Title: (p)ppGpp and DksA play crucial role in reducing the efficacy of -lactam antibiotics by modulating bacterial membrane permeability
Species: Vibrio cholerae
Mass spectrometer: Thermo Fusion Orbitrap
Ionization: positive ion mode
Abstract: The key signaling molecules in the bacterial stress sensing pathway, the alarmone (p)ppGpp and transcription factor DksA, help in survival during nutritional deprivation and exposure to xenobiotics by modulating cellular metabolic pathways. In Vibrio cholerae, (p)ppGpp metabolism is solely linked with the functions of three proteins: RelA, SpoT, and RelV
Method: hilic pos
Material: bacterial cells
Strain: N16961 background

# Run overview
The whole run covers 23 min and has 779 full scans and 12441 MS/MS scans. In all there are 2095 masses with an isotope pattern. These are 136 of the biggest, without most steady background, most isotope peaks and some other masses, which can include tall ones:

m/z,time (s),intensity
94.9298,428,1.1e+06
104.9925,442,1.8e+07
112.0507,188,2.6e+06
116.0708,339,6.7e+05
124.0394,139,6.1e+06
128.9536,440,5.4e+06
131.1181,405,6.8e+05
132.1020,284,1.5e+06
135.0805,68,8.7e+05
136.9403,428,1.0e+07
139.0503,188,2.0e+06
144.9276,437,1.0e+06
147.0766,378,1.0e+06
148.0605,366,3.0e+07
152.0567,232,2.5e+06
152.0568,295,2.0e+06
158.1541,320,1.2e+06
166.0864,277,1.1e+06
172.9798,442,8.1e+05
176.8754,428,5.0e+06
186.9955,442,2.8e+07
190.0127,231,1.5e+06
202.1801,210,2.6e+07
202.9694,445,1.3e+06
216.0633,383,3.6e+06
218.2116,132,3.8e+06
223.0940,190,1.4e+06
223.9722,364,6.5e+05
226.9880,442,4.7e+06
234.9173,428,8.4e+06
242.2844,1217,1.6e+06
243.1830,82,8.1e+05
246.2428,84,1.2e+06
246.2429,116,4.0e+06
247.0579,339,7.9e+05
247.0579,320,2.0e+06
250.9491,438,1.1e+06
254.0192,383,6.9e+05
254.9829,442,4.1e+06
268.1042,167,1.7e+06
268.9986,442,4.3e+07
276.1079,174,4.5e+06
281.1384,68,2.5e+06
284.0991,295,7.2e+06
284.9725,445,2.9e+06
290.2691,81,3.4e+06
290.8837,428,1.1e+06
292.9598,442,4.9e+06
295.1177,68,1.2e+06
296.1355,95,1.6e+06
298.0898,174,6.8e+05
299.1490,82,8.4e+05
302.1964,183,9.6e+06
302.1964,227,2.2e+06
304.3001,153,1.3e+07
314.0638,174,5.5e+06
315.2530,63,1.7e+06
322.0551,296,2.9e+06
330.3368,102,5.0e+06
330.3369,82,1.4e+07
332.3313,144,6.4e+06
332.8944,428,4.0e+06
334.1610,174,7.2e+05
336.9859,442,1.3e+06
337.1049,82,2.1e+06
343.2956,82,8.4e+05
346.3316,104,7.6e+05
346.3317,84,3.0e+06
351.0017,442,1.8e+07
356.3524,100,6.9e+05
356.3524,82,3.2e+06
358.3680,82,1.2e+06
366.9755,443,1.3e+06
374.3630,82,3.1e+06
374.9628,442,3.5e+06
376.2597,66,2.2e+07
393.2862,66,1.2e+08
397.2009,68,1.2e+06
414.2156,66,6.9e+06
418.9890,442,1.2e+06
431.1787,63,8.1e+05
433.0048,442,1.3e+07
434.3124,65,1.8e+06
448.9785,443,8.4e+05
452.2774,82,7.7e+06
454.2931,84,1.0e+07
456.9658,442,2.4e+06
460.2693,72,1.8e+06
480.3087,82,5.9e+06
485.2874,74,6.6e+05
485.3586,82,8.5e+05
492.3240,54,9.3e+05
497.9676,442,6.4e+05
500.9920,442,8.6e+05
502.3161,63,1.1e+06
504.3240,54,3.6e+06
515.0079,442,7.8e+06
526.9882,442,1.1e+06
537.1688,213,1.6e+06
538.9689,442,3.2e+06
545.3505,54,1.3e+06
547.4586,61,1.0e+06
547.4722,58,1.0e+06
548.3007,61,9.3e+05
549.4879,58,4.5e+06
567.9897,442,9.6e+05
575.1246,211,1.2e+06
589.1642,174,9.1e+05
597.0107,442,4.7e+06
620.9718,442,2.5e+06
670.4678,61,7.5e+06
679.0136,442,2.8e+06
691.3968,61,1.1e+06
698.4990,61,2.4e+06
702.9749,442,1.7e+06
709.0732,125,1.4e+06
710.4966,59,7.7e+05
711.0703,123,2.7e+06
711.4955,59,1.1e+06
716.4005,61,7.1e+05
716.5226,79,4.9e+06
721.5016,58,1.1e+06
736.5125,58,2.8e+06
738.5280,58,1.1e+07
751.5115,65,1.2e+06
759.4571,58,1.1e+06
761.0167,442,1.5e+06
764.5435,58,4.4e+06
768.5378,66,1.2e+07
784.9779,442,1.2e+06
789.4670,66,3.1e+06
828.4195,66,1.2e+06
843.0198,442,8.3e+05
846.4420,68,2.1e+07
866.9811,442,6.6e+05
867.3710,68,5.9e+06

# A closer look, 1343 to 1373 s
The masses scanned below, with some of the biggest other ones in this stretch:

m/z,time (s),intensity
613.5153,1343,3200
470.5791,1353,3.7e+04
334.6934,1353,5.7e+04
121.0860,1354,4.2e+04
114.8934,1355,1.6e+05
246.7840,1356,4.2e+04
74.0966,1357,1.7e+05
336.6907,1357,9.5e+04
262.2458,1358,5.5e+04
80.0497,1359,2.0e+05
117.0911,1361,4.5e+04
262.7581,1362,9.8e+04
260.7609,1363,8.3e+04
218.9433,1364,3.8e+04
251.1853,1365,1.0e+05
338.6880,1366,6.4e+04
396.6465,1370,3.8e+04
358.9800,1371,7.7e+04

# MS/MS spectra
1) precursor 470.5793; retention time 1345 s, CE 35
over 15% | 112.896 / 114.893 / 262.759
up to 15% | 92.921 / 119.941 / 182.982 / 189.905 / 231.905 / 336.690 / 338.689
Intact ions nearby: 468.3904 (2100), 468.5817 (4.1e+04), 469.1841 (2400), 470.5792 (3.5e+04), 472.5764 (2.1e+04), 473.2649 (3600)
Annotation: Reads as inorganic or metal-containing ion. Estimated probability 0.80.

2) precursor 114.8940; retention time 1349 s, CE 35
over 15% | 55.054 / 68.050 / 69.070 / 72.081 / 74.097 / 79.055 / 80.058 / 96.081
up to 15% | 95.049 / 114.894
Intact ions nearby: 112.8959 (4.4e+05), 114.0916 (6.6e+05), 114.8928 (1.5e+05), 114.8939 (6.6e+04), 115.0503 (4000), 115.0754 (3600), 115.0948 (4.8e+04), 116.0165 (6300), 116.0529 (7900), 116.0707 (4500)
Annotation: Formula: undetermined. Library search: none.

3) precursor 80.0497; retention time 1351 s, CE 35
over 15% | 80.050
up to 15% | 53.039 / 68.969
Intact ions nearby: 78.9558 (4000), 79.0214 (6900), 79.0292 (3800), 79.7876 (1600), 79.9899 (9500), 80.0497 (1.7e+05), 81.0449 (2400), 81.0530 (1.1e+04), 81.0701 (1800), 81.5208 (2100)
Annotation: Ion formula C5H6N+; adduct and structure open. A better scan would help confirm this. Estimated probability 0.97.
Fragment ions: 80.050 C5H6N+ precursor; 53.039 C4H5+ loss of HCN

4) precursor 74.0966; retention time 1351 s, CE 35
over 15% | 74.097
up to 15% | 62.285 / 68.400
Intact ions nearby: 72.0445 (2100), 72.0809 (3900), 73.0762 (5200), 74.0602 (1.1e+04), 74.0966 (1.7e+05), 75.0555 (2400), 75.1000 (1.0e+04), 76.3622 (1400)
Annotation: Best ion formula, uncertain: C4H12N+. A better scan would help confirm this.

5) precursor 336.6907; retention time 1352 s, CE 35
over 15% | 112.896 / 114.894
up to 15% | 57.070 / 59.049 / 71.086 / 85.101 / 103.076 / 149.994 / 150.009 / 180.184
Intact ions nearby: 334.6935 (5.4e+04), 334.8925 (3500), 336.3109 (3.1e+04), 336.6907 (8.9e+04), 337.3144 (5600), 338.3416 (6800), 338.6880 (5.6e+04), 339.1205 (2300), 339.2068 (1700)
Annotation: Reads as inorganic or metal-containing ion. Estimated probability 0.80.

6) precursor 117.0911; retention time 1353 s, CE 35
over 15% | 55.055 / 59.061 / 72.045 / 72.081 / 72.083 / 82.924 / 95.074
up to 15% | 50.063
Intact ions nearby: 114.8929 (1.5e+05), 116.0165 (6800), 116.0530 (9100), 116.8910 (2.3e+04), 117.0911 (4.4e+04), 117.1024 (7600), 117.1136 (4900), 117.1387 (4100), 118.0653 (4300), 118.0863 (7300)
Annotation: Ion formula C6H13O2+; adduct and structure open. A better scan would help confirm this. Some main peaks are unassigned, so the spectrum may be mixed.

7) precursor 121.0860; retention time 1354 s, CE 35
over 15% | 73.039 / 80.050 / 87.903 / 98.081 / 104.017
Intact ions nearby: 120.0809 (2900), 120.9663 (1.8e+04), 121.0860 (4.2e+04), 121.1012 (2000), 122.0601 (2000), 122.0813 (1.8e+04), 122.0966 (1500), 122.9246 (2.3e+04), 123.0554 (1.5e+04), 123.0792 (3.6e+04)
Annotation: Best ion formula, uncertain: C5H13O3+. Some main peaks are unassigned, so the spectrum may be mixed.

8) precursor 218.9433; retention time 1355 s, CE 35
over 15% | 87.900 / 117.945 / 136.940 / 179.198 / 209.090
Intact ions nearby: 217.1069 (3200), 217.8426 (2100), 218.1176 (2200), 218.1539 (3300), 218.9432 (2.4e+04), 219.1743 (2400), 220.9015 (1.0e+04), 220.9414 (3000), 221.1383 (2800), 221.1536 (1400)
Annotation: Reads as inorganic or metal-containing ion. Estimated probability 0.65.

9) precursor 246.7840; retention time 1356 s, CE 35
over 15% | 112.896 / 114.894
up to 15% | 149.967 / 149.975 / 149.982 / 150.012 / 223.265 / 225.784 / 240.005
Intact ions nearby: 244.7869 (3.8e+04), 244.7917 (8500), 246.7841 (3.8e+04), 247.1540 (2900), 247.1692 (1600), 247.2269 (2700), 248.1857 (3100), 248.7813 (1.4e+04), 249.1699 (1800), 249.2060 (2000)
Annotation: Reads as inorganic or metal-containing ion. Estimated probability 0.80.

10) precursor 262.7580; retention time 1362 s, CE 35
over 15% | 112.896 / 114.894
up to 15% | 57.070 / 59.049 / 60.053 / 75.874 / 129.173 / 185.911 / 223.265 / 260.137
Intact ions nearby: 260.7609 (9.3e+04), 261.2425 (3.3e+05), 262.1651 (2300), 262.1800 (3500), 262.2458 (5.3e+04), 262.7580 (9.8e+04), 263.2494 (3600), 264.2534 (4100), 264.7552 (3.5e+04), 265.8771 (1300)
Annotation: Formula: undetermined. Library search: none.

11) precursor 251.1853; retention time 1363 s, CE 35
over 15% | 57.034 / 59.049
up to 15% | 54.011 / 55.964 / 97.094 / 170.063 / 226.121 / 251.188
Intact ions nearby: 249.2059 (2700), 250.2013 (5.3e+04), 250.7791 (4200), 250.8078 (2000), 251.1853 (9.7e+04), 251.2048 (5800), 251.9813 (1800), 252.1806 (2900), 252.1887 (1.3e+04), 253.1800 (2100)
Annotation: Tentatively Tetrapropylene glycol, CC(O)COC(C)COC(C)COC(C)CO (C12H26O5, [M+H]+). Estimated probability 0.65.
Fragment ions: 251.188 C12H27O5+ precursor; 59.049 C3H7O+; 57.034 C3H5O+
Structure candidates for C12H26O5 [M+H]+, most likely first: Tetrapropylene glycol, CC(O)COC(C)COC(C)COC(C)CO, p=0.65; none of these, p=0.35

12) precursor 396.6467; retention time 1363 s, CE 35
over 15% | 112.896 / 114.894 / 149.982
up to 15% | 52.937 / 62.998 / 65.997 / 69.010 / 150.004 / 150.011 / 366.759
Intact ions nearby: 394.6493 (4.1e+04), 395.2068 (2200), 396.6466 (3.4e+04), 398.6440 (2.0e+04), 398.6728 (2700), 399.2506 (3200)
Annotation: Reads as inorganic or metal-containing ion. A better scan would help confirm this. Estimated probability 0.78.

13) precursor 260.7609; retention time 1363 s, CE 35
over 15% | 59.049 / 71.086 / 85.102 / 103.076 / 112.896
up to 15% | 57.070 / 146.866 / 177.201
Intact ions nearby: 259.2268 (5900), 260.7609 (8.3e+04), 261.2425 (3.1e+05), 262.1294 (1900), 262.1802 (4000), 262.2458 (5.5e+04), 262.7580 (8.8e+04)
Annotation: Formula: undetermined. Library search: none. The spectrum may be mixed.

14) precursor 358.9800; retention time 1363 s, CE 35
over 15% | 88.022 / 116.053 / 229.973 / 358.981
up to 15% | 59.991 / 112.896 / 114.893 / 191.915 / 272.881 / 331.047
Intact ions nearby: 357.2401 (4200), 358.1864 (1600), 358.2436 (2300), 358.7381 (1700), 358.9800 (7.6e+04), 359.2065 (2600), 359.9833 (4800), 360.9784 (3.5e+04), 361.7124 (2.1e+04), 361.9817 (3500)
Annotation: Reads as aluminium adduct ion (AlC15H8O7S+). Estimated probability 0.62.

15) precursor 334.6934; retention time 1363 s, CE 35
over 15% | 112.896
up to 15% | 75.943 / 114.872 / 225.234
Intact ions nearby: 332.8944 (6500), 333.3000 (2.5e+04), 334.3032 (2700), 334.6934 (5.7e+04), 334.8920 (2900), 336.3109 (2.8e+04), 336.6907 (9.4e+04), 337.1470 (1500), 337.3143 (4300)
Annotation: Reads as inorganic or metal-containing ion. Estimated probability 0.65.

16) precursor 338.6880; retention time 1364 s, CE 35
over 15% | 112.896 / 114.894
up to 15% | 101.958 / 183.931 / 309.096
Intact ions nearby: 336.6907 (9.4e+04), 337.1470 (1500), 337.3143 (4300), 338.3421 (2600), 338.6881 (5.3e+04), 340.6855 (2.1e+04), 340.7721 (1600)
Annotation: Reads as inorganic or metal-containing ion. Estimated probability 0.65.

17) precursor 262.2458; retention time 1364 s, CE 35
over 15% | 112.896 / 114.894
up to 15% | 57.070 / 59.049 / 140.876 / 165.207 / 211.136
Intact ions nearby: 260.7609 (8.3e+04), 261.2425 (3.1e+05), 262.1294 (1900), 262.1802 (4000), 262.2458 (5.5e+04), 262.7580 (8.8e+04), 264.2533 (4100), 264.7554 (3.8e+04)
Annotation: Ion formula C15H33O3+; adduct and structure open. The selected precursor is its M+1 isotope peak. The spectrum may be mixed.

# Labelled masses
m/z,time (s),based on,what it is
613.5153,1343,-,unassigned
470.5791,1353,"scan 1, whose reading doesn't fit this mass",unassigned
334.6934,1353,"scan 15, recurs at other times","probably an inorganic or metal-containing ion (perhaps background, or a peak's tail)"
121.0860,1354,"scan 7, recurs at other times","tentatively C5H13O3+ (the spectrum may be mixed) (perhaps background, or a peak's tail)"
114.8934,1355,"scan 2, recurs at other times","unassigned (perhaps background, or a peak's tail)"
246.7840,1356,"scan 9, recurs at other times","probably an inorganic or metal-containing ion (perhaps background, or a peak's tail)"
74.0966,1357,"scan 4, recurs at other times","tentatively C4H12N+ (perhaps background, or a peak's tail)"
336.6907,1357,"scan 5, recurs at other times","probably an inorganic or metal-containing ion (perhaps background, or a peak's tail)"
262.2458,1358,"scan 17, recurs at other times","perhaps an isotope peak of C15H33O3+ (perhaps background, or a peak's tail)"
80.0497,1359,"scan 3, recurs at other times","probably C5H6N+ (perhaps background, or a peak's tail)"
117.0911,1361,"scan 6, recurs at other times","probably C6H13O2+ (the spectrum may be mixed) (perhaps background, or a peak's tail)"
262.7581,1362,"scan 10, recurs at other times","unassigned (perhaps background, or a peak's tail)"
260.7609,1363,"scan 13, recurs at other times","unassigned (perhaps background, or a peak's tail)"
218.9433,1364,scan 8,probably an inorganic or metal-containing ion
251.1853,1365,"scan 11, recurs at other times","tentatively Tetrapropylene glycol, C12H26O5 [M+H]+, usually a lab contaminant (perhaps background, or a peak's tail)"
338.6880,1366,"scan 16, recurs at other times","probably an inorganic or metal-containing ion (perhaps background, or a peak's tail)"
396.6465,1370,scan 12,probably an inorganic or metal-containing ion
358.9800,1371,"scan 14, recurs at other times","probably an aluminium adduct ion (perhaps background, or a peak's tail)"